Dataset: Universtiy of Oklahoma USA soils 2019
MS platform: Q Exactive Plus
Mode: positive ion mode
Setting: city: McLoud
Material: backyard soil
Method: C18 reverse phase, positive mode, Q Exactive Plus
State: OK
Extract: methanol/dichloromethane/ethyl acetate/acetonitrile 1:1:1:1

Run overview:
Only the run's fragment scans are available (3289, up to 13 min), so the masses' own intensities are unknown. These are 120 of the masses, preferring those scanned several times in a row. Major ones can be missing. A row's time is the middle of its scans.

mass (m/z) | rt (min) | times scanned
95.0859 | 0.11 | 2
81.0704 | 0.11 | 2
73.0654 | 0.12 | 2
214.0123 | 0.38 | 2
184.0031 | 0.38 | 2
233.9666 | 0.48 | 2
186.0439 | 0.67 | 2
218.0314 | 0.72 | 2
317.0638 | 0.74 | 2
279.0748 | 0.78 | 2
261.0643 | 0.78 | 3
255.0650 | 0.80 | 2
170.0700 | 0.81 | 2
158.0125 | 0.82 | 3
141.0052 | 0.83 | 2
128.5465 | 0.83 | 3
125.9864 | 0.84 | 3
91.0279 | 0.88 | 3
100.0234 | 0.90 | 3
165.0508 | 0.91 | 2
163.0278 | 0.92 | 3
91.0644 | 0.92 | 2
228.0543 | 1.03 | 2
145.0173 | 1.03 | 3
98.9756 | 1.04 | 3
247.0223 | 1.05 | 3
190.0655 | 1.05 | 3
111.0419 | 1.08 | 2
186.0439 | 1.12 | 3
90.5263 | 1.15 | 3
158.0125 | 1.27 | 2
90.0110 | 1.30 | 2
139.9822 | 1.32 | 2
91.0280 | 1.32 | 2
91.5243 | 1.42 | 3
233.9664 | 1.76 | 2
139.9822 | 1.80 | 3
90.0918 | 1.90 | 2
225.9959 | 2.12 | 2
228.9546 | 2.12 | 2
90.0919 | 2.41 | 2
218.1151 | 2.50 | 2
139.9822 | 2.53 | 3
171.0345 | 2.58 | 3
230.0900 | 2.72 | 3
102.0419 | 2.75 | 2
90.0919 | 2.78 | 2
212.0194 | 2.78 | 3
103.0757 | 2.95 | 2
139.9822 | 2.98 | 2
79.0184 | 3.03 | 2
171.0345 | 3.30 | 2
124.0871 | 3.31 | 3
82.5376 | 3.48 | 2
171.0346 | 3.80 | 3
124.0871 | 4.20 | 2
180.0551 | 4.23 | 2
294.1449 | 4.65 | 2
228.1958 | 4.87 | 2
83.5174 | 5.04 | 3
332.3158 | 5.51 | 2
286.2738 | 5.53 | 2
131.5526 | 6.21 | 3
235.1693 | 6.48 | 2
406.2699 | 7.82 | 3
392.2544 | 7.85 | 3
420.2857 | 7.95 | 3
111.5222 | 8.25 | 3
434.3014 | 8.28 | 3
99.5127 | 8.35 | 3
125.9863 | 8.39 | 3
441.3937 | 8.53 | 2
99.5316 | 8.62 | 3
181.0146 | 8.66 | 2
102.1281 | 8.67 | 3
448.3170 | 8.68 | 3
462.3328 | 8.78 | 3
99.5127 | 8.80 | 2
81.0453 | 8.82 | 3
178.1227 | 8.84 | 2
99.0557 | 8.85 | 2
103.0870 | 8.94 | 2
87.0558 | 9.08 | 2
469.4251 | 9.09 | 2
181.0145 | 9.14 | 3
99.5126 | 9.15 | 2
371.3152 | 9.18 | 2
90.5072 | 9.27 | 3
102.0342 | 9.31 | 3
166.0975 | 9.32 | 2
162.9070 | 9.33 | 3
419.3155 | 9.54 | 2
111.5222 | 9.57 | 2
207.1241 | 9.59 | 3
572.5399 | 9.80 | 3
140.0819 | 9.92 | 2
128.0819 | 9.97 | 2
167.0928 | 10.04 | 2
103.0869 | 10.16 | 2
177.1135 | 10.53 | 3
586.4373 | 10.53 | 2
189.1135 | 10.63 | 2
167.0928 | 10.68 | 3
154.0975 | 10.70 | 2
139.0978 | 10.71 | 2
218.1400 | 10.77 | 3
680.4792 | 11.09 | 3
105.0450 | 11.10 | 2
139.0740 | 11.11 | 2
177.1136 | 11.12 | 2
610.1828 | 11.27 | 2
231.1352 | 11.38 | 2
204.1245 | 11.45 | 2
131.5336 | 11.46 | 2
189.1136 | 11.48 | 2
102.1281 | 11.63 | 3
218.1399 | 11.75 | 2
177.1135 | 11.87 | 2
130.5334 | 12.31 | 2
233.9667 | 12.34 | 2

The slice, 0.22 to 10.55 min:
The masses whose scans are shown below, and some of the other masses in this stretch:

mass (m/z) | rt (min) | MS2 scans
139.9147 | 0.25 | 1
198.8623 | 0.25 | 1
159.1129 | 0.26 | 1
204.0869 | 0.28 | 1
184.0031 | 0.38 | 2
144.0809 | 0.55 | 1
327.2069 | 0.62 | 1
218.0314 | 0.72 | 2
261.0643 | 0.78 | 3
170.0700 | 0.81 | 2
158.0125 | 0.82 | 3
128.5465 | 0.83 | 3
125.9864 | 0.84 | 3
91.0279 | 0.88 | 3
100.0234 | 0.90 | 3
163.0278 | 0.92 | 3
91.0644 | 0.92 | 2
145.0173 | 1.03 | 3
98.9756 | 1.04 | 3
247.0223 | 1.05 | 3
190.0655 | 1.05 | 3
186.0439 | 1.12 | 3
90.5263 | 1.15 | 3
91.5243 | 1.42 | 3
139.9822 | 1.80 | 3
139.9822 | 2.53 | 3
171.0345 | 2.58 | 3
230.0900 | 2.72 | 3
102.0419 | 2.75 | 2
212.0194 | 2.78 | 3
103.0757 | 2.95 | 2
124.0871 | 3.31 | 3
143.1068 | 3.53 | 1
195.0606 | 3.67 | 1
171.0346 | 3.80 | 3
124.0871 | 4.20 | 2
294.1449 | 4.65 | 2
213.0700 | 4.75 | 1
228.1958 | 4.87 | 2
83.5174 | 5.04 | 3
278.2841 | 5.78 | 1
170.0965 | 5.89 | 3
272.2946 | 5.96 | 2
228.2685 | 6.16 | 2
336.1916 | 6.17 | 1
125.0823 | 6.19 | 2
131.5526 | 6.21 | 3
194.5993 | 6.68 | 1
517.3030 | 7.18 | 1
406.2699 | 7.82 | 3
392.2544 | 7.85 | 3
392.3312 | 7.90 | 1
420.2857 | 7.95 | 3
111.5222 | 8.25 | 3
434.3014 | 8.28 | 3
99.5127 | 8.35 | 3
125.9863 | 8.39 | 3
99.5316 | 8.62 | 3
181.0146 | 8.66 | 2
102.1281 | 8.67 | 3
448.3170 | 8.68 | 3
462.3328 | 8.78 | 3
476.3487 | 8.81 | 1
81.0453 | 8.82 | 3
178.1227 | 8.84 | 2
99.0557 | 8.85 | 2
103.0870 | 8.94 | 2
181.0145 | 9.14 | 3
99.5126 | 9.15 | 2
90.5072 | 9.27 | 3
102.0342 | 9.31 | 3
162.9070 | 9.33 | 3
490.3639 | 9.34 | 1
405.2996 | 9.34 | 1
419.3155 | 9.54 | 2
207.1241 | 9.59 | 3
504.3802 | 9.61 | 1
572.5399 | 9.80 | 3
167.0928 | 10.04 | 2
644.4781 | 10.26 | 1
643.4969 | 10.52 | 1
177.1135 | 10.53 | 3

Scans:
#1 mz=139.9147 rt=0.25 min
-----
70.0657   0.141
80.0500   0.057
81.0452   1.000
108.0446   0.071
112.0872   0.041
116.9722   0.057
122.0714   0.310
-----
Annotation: Unassigned.

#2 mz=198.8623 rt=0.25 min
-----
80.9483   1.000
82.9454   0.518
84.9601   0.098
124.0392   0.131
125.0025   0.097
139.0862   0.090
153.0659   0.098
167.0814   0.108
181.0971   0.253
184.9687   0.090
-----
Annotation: Not annotated.

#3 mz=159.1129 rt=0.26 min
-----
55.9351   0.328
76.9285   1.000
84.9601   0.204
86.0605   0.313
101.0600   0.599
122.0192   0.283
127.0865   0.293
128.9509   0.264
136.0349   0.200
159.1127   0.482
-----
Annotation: Tentative composition C7H15N2O2+. Some main peaks are unassigned, so the spectrum may be mixed.

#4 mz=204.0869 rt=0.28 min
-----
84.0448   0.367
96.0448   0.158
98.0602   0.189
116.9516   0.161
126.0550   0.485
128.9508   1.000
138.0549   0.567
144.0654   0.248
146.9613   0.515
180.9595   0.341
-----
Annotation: Ion formula C8H14NO5+; adduct and structure open. Some main peaks are unassigned, so the spectrum may be mixed.

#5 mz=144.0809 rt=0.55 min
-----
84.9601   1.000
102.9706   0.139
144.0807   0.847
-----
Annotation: Tentative composition C10H10N+. Some main peaks are unassigned, so the spectrum may be mixed.

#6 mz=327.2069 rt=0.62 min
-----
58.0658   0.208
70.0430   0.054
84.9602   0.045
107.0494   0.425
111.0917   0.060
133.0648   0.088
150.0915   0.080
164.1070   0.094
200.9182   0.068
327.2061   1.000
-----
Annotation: [M+H]+ of C20H26N2O2; best candidate, uncertain: CN1CC(Cc2ccc(O)cc2)N(C)CC1Cc1ccc(O)cc1. Estimated probability 0.60.
Ranked candidates for C20H26N2O2 [M+H]+: CN1CC(Cc2ccc(O)cc2)N(C)CC1Cc1ccc(O)cc1 0.60; none of these 0.40
Fragment ions: 327.2061 = C20H27N2O2+ (precursor); 164.1070 = C10H14NO+ (loss of C10H13NO); 150.0915 = C9H12NO+ (loss of C11H15NO); 133.0648 = C9H9O+ (loss of C11H18N2O); 111.0917 = C6H11N2+; 107.0494 = C7H7O+; 58.0658 = C3H8N+

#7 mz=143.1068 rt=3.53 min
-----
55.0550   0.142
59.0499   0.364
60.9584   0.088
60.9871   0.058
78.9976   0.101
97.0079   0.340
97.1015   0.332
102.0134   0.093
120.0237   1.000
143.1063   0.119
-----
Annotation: Tentative composition C8H15O2+. Some main peaks are unassigned, so the spectrum may be mixed.

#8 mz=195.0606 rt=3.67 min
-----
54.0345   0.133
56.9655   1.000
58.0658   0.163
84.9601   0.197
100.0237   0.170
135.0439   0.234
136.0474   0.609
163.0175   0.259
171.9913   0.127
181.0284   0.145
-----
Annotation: Low-mass fragments fit 54.0345 C3H4N+.

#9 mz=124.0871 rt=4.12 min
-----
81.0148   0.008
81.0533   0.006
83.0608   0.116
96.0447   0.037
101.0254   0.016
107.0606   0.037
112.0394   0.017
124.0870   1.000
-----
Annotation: Ion formula C6H10N3+; adduct and structure open. Estimated probability 1.00. Likely class: Diazines.
Fragment ions: 124.0870 = C6H10N3+ (precursor); 107.0606 = C6H7N2+ (loss of NH3); 83.0608 = C4H7N2+ (loss of C2H3N)

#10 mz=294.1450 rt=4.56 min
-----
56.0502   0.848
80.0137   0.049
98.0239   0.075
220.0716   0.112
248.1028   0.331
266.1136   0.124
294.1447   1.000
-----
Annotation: Ion C14H20N3O4+, likely [M+H]+ of C14H19N3O4; structure open. Estimated probability 0.74.
Fragment ions: 294.1447 = C14H20N3O4+ (precursor); 266.1136 = C12H16N3O4+ (loss of C2H4); 248.1028 = C12H14N3O3+ (loss of C2H6O); 220.0716 = C10H10N3O3+ (loss of C4H10O); 98.0239 = C4H4NO2+ (loss of C10H16N2O2); 80.0137 = C4H2NO+; 56.0502 = C3H6N+

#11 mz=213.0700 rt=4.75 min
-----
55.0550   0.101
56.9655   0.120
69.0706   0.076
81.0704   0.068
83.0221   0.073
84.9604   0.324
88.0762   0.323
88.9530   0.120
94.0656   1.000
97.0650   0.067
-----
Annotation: Low-mass fragments fit 97.0650 C6H9O+, 94.0656 C6H8N+, 88.0762 C4H10NO+, 81.0704 C6H9+, 69.0706 C5H9+.

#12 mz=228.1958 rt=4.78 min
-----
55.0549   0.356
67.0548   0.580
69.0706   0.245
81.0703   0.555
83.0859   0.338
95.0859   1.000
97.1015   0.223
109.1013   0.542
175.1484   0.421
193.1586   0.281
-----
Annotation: Ion formula C13H26NO2+; adduct and structure open. Estimated probability 1.00.
Fragment ions: 193.1586 = C13H21O+ (loss of H2O + NH3); 175.1484 = C13H19+ (loss of 2 H2O + NH3); 109.1013 = C8H13+ (loss of C5H13NO2); 97.1015 = C7H13+ (loss of C6H13NO2); 95.0859 = C7H11+ (loss of C6H15NO2); 83.0859 = C6H11+ (loss of C7H15NO2); 81.0703 = C6H9+ (loss of C7H17NO2); 69.0706 = C5H9+ (loss of C8H17NO2); 67.0548 = C5H7+ (loss of C8H19NO2); 55.0549 = C4H7+ (loss of C9H19NO2)

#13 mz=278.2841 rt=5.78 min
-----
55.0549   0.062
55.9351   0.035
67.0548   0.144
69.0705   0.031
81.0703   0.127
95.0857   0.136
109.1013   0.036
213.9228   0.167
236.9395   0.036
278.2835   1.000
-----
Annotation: Ion C19H36N+, likely [M+H]+ of C19H35N; structure open. Estimated probability 0.94.
Fragment ions: 278.2835 = C19H36N+ (precursor); 109.1013 = C8H13+ (loss of C11H23N); 95.0857 = C7H11+ (loss of C12H25N); 81.0703 = C6H9+ (loss of C13H27N); 69.0705 = C5H9+; 67.0548 = C5H7+; 55.0549 = C4H7+

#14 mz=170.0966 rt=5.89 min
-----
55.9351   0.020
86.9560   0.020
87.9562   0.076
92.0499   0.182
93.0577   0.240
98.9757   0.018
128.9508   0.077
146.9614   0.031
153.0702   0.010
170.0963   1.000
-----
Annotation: Ion formula C12H12N+; adduct and structure open. Estimated probability 1.00. Likely class: Benzene and substituted derivatives.
Fragment ions: 170.0963 = C12H12N+ (precursor); 153.0702 = C12H9+ (loss of NH3); 93.0577 = C6H7N+•; 92.0499 = C6H6N+ (loss of C6H6)

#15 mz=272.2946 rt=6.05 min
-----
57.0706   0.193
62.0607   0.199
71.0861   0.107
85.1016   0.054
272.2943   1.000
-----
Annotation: Ion C17H38NO+, likely [M+H]+ of C17H37NO; structure open. Estimated probability 0.99.
Ranked candidates for C17H37NO [M+H]+: CCCCCCCCCCCCCC(C)NCCO (in silico) 0.12; 2-pentadecoxyethanamine, CCCCCCCCCCCCCCCOCCN 0.10; none of these 0.78
Fragment ions: 272.2943 = C17H38NO+ (precursor); 85.1016 = C6H13+ (loss of C11H25NO); 71.0861 = C5H11+; 62.0607 = C2H8NO+; 57.0706 = C4H9+

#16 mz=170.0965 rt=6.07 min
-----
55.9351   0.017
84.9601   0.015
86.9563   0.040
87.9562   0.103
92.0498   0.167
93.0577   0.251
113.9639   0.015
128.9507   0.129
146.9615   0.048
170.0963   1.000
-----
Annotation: Ion formula C12H12N+; adduct and structure open. Estimated probability 1.00. Likely class: Benzene and substituted derivatives.
Fragment ions: 170.0963 = C12H12N+ (precursor); 93.0577 = C6H7N+•; 92.0498 = C6H6N+ (loss of C6H6)

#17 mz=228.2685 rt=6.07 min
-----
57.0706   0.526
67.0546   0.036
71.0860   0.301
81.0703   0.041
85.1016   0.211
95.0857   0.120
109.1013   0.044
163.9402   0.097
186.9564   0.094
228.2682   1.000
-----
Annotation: Ion formula C15H34N+; adduct and structure open. Estimated probability 1.00. Likely class: Organonitrogen compounds.
Fragment ions: 228.2682 = C15H34N+ (precursor); 85.1016 = C6H13+ (loss of C9H21N); 71.0860 = C5H11+ (loss of C10H23N); 57.0706 = C4H9+ (loss of C11H25N)

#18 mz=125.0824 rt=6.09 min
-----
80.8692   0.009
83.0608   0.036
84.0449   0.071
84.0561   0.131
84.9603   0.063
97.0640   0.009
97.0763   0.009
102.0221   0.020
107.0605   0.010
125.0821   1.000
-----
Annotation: Ion formula C5H9N4+; adduct and structure open. Estimated probability 0.99.
Fragment ions: 125.0821 = C5H9N4+ (precursor); 84.0561 = C3H6N3+ (loss of C2H3N); 83.0608 = C4H7N2+ (loss of CH2N2)

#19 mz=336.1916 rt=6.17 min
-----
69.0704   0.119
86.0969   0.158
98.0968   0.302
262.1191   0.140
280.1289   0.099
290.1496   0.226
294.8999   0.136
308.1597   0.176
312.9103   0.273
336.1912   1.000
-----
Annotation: Losses from the precursor: C2H6O to 290.1496, C4H8 to 280.1289. Low-mass fragments fit 98.0968 C6H12N+, 86.0969 C5H12N+, 69.0704 C5H9+. Often a marker: 86.0969 (leucine or isoleucine immonium); isomers are possible.

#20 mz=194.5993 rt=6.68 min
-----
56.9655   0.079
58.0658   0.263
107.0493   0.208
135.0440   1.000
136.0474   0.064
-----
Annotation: No annotation.

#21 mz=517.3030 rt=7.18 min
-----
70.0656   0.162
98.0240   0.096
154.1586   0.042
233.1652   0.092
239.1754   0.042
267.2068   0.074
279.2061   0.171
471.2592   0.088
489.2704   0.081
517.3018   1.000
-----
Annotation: Low-mass fragments fit 98.0240 C4H4NO2+, 70.0656 C4H8N+. Often a marker: 70.0656 (proline immonium); isomers are possible.

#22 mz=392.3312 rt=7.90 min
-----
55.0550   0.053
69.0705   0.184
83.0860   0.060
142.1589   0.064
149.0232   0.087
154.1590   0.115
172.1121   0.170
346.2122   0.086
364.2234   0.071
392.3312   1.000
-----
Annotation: Tentative formulas, best first: C28H42N+, score 0.60. Assuming C28H42N+: fragment formulas: 172.1121 C12H14N+, 154.1590 C10H20N+, 142.1589 C9H20N+, 83.0860 C6H11+, 69.0705 C5H9+, 55.0550 C4H7+.

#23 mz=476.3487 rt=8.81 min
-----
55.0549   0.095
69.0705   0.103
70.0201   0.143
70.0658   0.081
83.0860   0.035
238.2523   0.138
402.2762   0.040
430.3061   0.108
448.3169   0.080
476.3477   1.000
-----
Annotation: Tentative composition C27H46N3O4+. Estimated probability 0.78.
Fragment ions: 476.3477 = C27H46N3O4+ (precursor); 448.3169 = C25H42N3O4+ (loss of C2H4); 430.3061 = C25H40N3O3+ (loss of C2H6O); 402.2762 = C23H36N3O3+ (loss of C4H10O); 83.0860 = C6H11+; 70.0658 = C4H8N+; 69.0705 = C5H9+; 55.0549 = C4H7+

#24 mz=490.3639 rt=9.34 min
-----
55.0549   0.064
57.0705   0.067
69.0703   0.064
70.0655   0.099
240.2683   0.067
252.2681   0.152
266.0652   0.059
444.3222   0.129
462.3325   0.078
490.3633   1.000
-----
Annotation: Ion C28H48N3O4+, likely [M+H]+ of C28H47N3O4; structure open. Estimated probability 0.91.
Fragment ions: 490.3633 = C28H48N3O4+ (precursor); 462.3325 = C26H44N3O4+ (loss of C2H4); 444.3222 = C26H42N3O3+ (loss of C2H6O); 240.2683 = C16H34N+; 70.0655 = C4H8N+; 69.0703 = C5H9+; 57.0705 = C4H9+; 55.0549 = C4H7+

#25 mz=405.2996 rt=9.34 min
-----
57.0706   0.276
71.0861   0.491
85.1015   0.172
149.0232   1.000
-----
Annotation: Ion C25H41O4+, likely [M+H]+ of C25H40O4; structure open. Estimated probability 0.97. Likely class: Benzene and substituted derivatives.
Ranked candidates for C25H40O4 [M+H]+: 1-O-heptyl 2-O-(8-methylnonyl) benzene-1,2-dicarboxylate, CCCCCCCOC(=O)c1ccccc1C(=O)OCCCCCCCC(C)C 0.20; CC(C)CCCCCCCOC(=O)c1ccccc1C(=O)OCCCCC(C)C (in silico) 0.10; CC(C)CCCCCCOC(=O)c1ccccc1C(=O)OCCCCCC(C)C 0.05; CCCCCCCCCCOC(=O)c1ccccc1C(=O)OC(C(C)C)C(C)C 0.04; none of these 0.61
Fragment ions: 149.0232 = C8H5O3+; 85.1015 = C6H13+; 71.0861 = C5H11+; 57.0706 = C4H9+

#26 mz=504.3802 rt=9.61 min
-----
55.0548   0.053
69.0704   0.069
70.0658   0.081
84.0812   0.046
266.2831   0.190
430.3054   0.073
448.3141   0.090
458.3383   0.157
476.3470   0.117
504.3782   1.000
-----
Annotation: Ion C29H50N3O4+, likely [M+H]+ of C29H49N3O4; structure open. Estimated probability 0.77.
Fragment ions: 504.3782 = C29H50N3O4+ (precursor); 458.3383 = C27H44N3O3+ (loss of C2H6O); 84.0812 = C5H10N+; 70.0658 = C4H8N+; 69.0704 = C5H9+; 55.0548 = C4H7+

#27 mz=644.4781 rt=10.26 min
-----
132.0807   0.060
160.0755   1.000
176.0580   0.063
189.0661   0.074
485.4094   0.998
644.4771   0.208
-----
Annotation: Low-mass fragments fit 132.0807 C9H10N+. Tentative formulas, best first: C41H62N3O3+, score 0.22.

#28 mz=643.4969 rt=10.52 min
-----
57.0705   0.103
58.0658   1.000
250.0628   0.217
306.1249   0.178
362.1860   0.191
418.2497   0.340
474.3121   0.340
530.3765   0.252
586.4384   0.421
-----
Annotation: Low-mass fragments fit 58.0658 C3H8N+, 57.0705 C4H9+.

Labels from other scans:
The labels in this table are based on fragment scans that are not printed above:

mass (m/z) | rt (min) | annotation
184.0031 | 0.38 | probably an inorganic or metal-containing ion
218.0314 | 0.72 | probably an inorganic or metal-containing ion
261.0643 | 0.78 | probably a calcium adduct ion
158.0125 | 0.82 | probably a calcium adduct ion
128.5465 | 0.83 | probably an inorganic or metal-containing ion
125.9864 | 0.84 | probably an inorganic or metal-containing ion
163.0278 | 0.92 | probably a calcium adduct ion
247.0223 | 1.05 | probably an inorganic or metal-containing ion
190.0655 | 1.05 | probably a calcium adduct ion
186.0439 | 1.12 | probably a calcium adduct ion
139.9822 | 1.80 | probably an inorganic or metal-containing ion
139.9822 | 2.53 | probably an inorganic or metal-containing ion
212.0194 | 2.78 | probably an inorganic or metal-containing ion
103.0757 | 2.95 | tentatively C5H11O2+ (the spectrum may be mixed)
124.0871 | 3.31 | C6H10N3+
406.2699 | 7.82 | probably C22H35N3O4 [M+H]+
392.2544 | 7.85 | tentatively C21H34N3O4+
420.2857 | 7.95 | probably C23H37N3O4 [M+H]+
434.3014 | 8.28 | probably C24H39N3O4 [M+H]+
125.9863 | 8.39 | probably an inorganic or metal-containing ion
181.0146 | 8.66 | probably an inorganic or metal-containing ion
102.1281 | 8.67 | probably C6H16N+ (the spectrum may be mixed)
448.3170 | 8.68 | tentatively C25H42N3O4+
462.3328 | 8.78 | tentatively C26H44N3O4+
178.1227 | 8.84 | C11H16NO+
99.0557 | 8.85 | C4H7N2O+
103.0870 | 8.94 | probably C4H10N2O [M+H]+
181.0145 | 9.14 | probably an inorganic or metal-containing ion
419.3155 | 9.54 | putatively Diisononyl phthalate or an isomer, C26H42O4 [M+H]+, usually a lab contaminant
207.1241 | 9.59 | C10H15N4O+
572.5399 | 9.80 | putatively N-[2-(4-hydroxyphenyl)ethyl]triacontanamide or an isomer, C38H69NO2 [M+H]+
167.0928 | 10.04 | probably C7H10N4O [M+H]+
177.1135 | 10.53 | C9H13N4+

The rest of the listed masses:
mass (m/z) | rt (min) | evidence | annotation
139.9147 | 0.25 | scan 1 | unlabelled
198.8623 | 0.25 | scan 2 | unlabelled
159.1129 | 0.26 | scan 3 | tentatively C7H15N2O2+ (the spectrum may be mixed)
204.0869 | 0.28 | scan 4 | probably C8H14NO5+ (the spectrum may be mixed)
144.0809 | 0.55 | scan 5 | tentatively C10H10N+ (the spectrum may be mixed)
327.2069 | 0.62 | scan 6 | tentatively CN1CC(Cc2ccc(O)cc2)N(C)CC1Cc1ccc(O)cc1, C20H26N2O2 [M+H]+
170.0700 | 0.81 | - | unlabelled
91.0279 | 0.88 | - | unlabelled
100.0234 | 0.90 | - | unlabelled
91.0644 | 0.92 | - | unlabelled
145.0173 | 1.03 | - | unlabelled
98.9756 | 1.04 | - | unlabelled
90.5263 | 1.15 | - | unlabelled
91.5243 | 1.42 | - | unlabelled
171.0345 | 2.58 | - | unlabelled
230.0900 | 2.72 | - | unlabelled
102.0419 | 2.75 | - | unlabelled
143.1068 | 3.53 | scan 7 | tentatively C8H15O2+ (the spectrum may be mixed)
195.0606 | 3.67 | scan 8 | unlabelled
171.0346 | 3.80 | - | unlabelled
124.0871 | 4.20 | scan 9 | C6H10N3+
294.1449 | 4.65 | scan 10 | probably C14H19N3O4 [M+H]+
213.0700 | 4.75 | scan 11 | unlabelled
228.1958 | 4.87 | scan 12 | C13H26NO2+
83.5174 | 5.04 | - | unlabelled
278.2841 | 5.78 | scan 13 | probably C19H35N [M+H]+
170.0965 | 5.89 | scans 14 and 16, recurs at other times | C12H12N+ (perhaps background, or a peak's tail)
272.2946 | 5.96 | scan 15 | probably C17H37NO [M+H]+
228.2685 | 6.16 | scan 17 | C15H34N+
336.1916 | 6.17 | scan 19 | unlabelled
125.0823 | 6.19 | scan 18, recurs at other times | C5H9N4+ (perhaps background, or a peak's tail)
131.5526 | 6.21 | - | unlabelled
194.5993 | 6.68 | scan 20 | unlabelled
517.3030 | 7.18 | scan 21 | unlabelled
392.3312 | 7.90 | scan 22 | unlabelled
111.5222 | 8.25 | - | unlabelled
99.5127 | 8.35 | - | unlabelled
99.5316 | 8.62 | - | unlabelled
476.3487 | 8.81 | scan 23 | tentatively C27H46N3O4+
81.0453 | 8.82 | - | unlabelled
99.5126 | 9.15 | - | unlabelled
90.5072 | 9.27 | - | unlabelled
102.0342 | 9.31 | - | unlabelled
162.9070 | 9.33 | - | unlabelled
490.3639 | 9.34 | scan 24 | probably C28H47N3O4 [M+H]+
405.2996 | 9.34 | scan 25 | probably C25H40O4 [M+H]+
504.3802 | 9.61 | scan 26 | probably C29H49N3O4 [M+H]+
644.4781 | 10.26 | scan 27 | unlabelled
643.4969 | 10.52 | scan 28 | unlabelled